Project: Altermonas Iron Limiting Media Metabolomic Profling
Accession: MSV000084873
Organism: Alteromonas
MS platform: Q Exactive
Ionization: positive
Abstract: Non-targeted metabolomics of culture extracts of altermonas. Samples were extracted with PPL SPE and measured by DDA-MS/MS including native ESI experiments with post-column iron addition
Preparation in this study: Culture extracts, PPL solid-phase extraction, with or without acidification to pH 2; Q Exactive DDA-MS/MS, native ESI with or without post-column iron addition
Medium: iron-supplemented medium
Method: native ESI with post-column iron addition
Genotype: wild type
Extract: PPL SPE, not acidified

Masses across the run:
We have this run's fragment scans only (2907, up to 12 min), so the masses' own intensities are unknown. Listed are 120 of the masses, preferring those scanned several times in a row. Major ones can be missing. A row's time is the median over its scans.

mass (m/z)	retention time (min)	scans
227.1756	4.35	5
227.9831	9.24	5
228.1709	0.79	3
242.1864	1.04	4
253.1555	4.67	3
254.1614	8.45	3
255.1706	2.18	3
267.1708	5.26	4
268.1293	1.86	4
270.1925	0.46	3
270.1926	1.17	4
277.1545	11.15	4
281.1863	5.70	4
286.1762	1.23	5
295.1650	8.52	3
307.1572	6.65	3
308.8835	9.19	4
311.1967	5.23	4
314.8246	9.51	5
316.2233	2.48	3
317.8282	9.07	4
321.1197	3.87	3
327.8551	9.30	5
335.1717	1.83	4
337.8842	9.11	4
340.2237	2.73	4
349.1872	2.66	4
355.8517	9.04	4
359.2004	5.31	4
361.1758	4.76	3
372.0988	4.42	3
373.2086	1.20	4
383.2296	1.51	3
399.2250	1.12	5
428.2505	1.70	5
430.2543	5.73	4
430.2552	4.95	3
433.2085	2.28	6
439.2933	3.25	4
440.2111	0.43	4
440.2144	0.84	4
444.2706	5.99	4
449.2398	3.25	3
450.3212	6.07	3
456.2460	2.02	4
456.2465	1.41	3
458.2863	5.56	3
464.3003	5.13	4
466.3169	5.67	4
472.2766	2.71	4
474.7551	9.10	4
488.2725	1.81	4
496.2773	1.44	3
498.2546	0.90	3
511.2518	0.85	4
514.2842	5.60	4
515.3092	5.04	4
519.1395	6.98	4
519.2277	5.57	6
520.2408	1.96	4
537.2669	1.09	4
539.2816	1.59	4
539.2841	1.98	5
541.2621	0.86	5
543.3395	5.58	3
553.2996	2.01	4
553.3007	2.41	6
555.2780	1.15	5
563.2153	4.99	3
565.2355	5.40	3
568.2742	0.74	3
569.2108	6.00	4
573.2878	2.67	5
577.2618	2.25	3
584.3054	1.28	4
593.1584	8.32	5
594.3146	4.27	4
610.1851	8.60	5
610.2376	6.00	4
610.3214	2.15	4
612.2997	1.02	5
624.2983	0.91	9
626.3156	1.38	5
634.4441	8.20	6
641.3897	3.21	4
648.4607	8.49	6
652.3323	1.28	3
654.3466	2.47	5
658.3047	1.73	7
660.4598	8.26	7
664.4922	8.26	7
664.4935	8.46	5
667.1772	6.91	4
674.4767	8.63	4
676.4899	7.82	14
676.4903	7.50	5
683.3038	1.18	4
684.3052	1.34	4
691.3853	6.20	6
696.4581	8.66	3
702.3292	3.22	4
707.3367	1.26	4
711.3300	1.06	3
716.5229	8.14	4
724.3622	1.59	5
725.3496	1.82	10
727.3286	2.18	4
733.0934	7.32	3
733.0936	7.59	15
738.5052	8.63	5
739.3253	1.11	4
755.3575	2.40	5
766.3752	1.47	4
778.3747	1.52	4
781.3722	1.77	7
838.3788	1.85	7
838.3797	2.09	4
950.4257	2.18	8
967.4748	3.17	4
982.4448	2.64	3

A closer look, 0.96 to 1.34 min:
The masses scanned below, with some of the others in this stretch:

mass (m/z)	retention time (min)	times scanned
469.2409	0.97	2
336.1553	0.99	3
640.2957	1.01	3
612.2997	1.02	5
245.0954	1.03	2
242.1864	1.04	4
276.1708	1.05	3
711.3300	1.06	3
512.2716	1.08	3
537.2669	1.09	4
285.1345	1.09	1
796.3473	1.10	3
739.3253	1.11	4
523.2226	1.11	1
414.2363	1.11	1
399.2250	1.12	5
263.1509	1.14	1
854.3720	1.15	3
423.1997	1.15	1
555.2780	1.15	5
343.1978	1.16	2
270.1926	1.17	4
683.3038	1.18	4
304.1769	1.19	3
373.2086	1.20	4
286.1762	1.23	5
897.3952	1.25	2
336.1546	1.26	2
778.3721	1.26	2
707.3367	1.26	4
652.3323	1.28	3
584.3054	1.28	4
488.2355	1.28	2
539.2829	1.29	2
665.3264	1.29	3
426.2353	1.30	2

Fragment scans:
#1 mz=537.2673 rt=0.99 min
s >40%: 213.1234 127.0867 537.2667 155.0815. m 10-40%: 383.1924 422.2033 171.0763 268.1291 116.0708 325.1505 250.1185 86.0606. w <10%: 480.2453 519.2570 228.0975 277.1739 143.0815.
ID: C24H37N6O8+; most likely C24H36N6O8 as [M+H]+. No structure assigned. Class: Carboxylic acids and derivatives.
Annotated peaks: 537.2667: precursor; 480.2453: C22H34N5O7+; 422.2033: C19H28N5O6+; 383.1924: C17H27N4O6+; 325.1505: C14H21N4O5+; 268.1291: C12H18N3O4+; 250.1185: C12H16N3O3+; 213.1234: C10H17N2O3+; 171.0763: C7H11N2O3+; 155.0815: C7H11N2O2+; 127.0867: C6H11N2O+; 116.0708: C5H10NO2+; 86.0606: C4H8NO+

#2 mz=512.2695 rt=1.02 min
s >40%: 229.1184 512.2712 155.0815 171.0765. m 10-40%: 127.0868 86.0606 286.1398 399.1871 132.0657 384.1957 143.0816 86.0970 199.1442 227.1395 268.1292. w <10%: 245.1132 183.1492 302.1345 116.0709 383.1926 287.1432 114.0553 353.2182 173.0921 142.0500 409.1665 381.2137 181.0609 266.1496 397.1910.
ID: C23H38N5O8+; most likely C23H37N5O8 as [M+H]+. No structure assigned.
Annotated peaks: 512.2712: precursor; 399.1871: C17H27N4O7+; 383.1926: C17H27N4O6+; 381.2137: C18H29N4O5+; 302.1345: C12H20N3O6+; 286.1398: C12H20N3O5+; 268.1292: C12H18N3O4+; 245.1132: C10H17N2O5+; 229.1184: C10H17N2O4+; 227.1395: C11H19N2O3+; 199.1442: C10H19N2O2+; 183.1492: C10H19N2O+; 181.0609: C8H9N2O3+; 173.0921: C7H13N2O3+; 171.0765: C7H11N2O3+; 155.0815: C7H11N2O2+; 143.0816: C6H11N2O2+; 142.0500: C6H8NO3+; 132.0657: C5H10NO3+; 127.0868: C6H11N2O+; 116.0709: C5H10NO2+; 114.0553: C5H8NO2+; 86.0970: C5H12N+; 86.0606: C4H8NO+

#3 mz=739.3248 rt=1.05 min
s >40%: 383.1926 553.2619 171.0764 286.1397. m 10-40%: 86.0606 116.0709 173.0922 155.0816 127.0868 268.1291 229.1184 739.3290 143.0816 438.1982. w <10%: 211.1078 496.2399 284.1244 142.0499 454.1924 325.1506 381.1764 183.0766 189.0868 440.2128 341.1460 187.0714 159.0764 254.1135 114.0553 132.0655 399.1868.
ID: C31H47N8O13+; most likely C31H46N8O13 as [M+H]+. No structure assigned.
Annotated peaks: 739.3290: precursor; 286.1397: C12H20N3O5+; 268.1291: C12H18N3O4+; 229.1184: C10H17N2O4+; 211.1078: C10H15N2O3+; 189.0868: C7H13N2O4+; 183.0766: C8H11N2O3+; 173.0922: C7H13N2O3+; 171.0764: C7H11N2O3+; 155.0816: C7H11N2O2+; 143.0816: C6H11N2O2+; 142.0499: C6H8NO3+; 127.0868: C6H11N2O+; 116.0709: C5H10NO2+; 86.0606: C4H8NO+

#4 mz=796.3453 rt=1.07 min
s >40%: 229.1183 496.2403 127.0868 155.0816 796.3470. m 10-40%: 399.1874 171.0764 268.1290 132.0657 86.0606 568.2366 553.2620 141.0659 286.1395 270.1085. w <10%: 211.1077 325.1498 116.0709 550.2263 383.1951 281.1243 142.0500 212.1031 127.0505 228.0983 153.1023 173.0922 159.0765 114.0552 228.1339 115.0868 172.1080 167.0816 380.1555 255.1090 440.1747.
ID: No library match. Formula: undetermined. By mass alone: 173.0922 C7H13N2O3+, 171.0764 C7H11N2O3+, 159.0765 C6H11N2O3+, 155.0816 C7H11N2O2+, 153.1023 C8H13N2O+, 142.0500 C6H8NO3+, 141.0659 C6H9N2O2+, 132.0657 C5H10NO3+, 127.0868 C6H11N2O+, 127.0505 C5H7N2O2+, 116.0709 C5H10NO2+, 114.0552 C5H8NO2+, 86.0606 C4H8NO+.

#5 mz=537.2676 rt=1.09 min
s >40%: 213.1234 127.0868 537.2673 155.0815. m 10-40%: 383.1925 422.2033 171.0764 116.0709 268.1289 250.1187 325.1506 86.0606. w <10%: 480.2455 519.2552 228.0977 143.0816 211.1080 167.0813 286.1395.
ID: C24H37N6O8+; most likely C24H36N6O8 as [M+H]+. No structure assigned. Class: Carboxylic acids and derivatives.
Annotated peaks: 537.2673: precursor; 519.2552: C24H35N6O7+; 480.2455: C22H34N5O7+; 422.2033: C19H28N5O6+; 383.1925: C17H27N4O6+; 325.1506: C14H21N4O5+; 268.1289: C12H18N3O4+; 250.1187: C12H16N3O3+; 213.1234: C10H17N2O3+; 171.0764: C7H11N2O3+; 155.0815: C7H11N2O2+; 127.0868: C6H11N2O+; 116.0709: C5H10NO2+; 86.0606: C4H8NO+

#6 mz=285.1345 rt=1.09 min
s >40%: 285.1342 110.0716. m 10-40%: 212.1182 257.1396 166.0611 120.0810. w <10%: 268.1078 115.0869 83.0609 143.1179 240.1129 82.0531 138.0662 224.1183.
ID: Likely CYCLO(-HIS-PHE), O=C1NC(Cc2cnc[nH]2)C(=O)NC1Cc1ccccc1 or a close isomer (C15H16N4O2, [M+H]+).
Annotated peaks: 285.1342: precursor; 268.1078: C15H14N3O2+; 257.1396: C14H17N4O+; 240.1129: C14H14N3O+; 212.1182: C13H14N3+; 166.0611: C7H8N3O2+; 120.0810: C8H10N+; 115.0869: C5H11N2O+; 110.0716: C5H8N3+; 83.0609: C4H7N2+

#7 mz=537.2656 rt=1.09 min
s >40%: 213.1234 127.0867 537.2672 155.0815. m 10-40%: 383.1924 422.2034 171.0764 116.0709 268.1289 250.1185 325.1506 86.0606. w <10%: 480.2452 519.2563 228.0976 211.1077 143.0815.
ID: C24H37N6O8+; most likely C24H36N6O8 as [M+H]+. No structure assigned. Class: Carboxylic acids and derivatives.
Annotated peaks: 537.2672: precursor; 480.2452: C22H34N5O7+; 422.2034: C19H28N5O6+; 383.1924: C17H27N4O6+; 325.1506: C14H21N4O5+; 268.1289: C12H18N3O4+; 250.1185: C12H16N3O3+; 213.1234: C10H17N2O3+; 171.0764: C7H11N2O3+; 155.0815: C7H11N2O2+; 127.0867: C6H11N2O+; 116.0709: C5H10NO2+; 86.0606: C4H8NO+

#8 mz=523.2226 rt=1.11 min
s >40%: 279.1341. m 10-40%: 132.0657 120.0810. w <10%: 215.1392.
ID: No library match. Formula candidates: C18H36N4NaO12+ 0.21; C32H31N2O5+ 0.13. By mass alone: 132.0657 C5H10NO3+, 120.0810 C8H10N+.

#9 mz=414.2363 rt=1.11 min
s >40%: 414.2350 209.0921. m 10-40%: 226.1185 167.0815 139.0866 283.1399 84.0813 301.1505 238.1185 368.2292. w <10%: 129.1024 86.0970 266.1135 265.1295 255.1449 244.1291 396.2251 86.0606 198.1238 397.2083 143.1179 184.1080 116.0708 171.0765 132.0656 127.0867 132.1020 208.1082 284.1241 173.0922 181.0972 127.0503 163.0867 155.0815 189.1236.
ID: [M+H]+ of C18H31N5O6; a weak lead is NCCCCC(NC(=O)C1CCCN1C(=O)CNC(=O)C1CC(O)CN1)C(=O)O or something close to it. This scan alone may not settle the call.
Annotated peaks: 414.2350: precursor; 397.2083: C18H29N4O6+; 396.2251: C18H30N5O5+; 368.2292: C17H30N5O4+; 301.1505: C12H21N4O5+; 284.1241: C12H18N3O5+; 283.1399: C12H19N4O4+; 266.1135: C12H16N3O4+; 265.1295: C12H17N4O3+; 255.1449: C11H19N4O3+; 244.1291: C10H18N3O4+; 238.1185: C11H16N3O3+; 226.1185: C10H16N3O3+; 209.0921: C10H13N2O3+; 208.1082: C10H14N3O2+; 198.1238: C9H16N3O2+; 184.1080: C8H14N3O2+; 173.0922: C7H13N2O3+; 171.0765: C7H11N2O3+; 167.0815: C8H11N2O2+; 143.1179: C7H15N2O+; 139.0866: C7H11N2O+; 132.1020: C6H14NO2+; 132.0656: C5H10NO3+; 129.1024: C6H13N2O+; 127.0867: C6H11N2O+; 116.0708: C5H10NO2+; 86.0970: C5H12N+; 86.0606: C4H8NO+; 84.0813: C5H10N+

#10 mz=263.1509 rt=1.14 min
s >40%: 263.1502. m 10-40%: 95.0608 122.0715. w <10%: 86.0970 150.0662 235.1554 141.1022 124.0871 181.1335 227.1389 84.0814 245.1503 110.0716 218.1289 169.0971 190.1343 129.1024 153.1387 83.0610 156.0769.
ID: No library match. Formula candidates: C13H19N4O2+ 0.60. Assuming C13H19N4O2+: assigned ions: 235.1554 C12H19N4O+, 218.1289 C12H16N3O+, 190.1343 C11H16N3+, 181.1335 C10H17N2O+, 169.0971 C8H13N2O2+, 156.0769 C6H10N3O2+, 153.1387 C9H17N2+, 150.0662 C7H8N3O+, 141.1022 C7H13N2O+, 129.1024 C6H13N2O+, 124.0871 C6H10N3+, 122.0715 C6H8N3+, 110.0716 C5H8N3+, 95.0608 C5H7N2+, 86.0970 C5H12N+, 84.0814 C5H10N+, 83.0610 C4H7N2+. Losses from the precursor: CO to 235.1554, CH3NO to 218.1289.

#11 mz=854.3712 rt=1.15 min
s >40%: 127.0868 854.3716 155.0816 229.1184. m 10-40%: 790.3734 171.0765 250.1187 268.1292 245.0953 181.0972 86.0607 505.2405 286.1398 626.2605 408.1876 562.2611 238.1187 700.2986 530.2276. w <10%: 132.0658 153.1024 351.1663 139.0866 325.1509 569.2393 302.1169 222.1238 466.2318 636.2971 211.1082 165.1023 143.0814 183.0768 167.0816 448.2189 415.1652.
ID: [M+H]+ of C36H55N9O13S; a weak lead is CSCCC(NC(=O)C1CC(O)CN1C(=O)CNC(=O)C1CCCN1C(=O)C1CC(O)CN1)C(=O)NCC(=O)N1CC(O)CC1C(=O)N1CCCC1C(=O)NCC(=O)O or something close to it.
Annotated peaks: 854.3716: precursor; 171.0765: C7H11N2O3+; 165.1023: C9H13N2O+; 155.0816: C7H11N2O2+; 153.1024: C8H13N2O+; 143.0814: C6H11N2O2+; 139.0866: C7H11N2O+; 132.0658: C5H10NO3+; 127.0868: C6H11N2O+; 86.0607: C4H8NO+

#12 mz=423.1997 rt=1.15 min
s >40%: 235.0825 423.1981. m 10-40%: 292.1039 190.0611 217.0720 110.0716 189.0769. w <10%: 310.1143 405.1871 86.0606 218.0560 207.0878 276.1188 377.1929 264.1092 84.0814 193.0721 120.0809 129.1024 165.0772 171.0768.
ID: Tentative composition C18H27N6O6+.
Annotated peaks: 423.1981: precursor; 405.1871: C18H25N6O5+; 377.1929: C17H25N6O4+; 310.1143: C12H16N5O5+; 292.1039: C12H14N5O4+; 276.1188: C10H18N3O6+; 264.1092: C11H14N5O3+; 235.0825: C10H11N4O3+; 218.0560: C10H8N3O3+; 207.0878: C9H11N4O2+; 193.0721: C8H9N4O2+; 190.0611: C9H8N3O2+; 129.1024: C6H13N2O+; 120.0809: C8H10N+; 110.0716: C5H8N3+; 86.0606: C4H8NO+; 84.0814: C5H10N+

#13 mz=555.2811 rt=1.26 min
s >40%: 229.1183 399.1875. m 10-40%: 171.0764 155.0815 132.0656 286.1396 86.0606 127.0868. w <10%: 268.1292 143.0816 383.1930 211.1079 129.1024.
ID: C24H39N6O9+; most likely C24H38N6O9 as [M+H]+. No structure assigned. This scan alone may not settle the call.
Annotated peaks: 399.1875: C17H27N4O7+; 383.1930: C17H27N4O6+; 286.1396: C12H20N3O5+; 268.1292: C12H18N3O4+; 229.1183: C10H17N2O4+; 211.1079: C10H15N2O3+; 171.0764: C7H11N2O3+; 155.0815: C7H11N2O2+; 143.0816: C6H11N2O2+; 132.0656: C5H10NO3+; 127.0868: C6H11N2O+; 86.0606: C4H8NO+
Possible structures for C24H38N6O9 [M+H]+ (probability): CC(C)C(NC(=O)CN)C(=O)N1CC(O)CC1C(=O)NCC(=O)N1CCCC1C(=O)N1CC(O)CC1C(=O)O (in silico), p=10%; something else, p=90%

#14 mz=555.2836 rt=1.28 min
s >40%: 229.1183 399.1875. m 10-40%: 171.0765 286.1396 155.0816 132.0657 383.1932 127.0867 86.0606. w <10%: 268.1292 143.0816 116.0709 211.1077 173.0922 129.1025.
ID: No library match. Formula: undetermined. By mass alone: 171.0765 C7H11N2O3+, 155.0816 C7H11N2O2+, 143.0816 C6H11N2O2+, 132.0657 C5H10NO3+, 127.0867 C6H11N2O+, 116.0709 C5H10NO2+, 86.0606 C4H8NO+.

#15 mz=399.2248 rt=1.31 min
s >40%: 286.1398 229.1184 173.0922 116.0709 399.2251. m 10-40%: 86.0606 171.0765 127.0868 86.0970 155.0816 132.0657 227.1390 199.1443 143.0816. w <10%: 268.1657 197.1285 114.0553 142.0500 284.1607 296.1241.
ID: Tentative composition C18H31N4O6+.
Annotated peaks: 399.2251: precursor; 286.1398: C12H20N3O5+; 268.1657: C13H22N3O3+; 229.1184: C10H17N2O4+; 227.1390: C11H19N2O3+; 199.1443: C10H19N2O2+; 197.1285: C10H17N2O2+; 173.0922: C7H13N2O3+; 171.0765: C7H11N2O3+; 155.0816: C7H11N2O2+; 143.0816: C6H11N2O2+; 142.0500: C6H8NO3+; 132.0657: C5H10NO3+; 127.0868: C6H11N2O+; 116.0709: C5H10NO2+; 114.0553: C5H8NO2+; 86.0970: C5H12N+; 86.0606: C4H8NO+

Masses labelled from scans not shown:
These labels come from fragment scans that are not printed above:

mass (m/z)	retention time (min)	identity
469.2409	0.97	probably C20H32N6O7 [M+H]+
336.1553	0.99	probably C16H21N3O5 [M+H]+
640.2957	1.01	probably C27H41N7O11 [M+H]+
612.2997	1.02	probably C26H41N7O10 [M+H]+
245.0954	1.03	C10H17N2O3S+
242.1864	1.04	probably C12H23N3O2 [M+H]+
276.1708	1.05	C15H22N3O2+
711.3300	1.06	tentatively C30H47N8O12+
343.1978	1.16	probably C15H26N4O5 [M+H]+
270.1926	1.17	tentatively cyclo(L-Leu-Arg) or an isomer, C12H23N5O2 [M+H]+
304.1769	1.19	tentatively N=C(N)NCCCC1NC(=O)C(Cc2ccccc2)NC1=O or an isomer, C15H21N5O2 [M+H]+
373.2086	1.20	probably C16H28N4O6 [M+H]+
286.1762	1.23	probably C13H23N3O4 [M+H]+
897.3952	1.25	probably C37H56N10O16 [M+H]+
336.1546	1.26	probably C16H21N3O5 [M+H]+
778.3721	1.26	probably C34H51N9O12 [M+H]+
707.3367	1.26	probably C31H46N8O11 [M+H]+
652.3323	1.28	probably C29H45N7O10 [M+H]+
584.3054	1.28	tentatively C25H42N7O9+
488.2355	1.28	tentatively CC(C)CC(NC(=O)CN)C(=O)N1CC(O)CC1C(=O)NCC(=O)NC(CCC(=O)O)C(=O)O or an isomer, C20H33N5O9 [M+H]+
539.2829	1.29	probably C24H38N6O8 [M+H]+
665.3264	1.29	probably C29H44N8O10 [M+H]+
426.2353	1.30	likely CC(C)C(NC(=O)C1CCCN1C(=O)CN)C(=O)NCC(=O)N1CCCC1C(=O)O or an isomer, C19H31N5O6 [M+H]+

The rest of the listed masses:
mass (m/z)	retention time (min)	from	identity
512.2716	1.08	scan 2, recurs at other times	probably C23H37N5O8 [M+H]+ (perhaps background, or a peak's tail)
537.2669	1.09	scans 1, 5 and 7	probably C24H36N6O8 [M+H]+
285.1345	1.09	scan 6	likely CYCLO(-HIS-PHE) or an isomer, C15H16N4O2 [M+H]+
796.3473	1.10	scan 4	unknown
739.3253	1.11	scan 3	probably C31H46N8O13 [M+H]+
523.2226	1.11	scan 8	unknown
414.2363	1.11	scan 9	tentatively NCCCCC(NC(=O)C1CCCN1C(=O)CNC(=O)C1CC(O)CN1)C(=O)O or an isomer, C18H31N5O6 [M+H]+
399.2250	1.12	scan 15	tentatively C18H31N4O6+
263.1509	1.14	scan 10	unknown
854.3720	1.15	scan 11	tentatively CSCCC(NC(=O)C1CC(O)CN1C(=O)CNC(=O)C1CCCN1C(=O)C1CC(O)CN1)C(=O)NCC(=O)N1CC(O)CC1C(=O)N1CCCC1C(=O)NCC(=O)O or an isomer, C36H55N9O13S [M+H]+
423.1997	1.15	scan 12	tentatively C18H27N6O6+
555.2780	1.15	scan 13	probably C24H38N6O9 [M+H]+
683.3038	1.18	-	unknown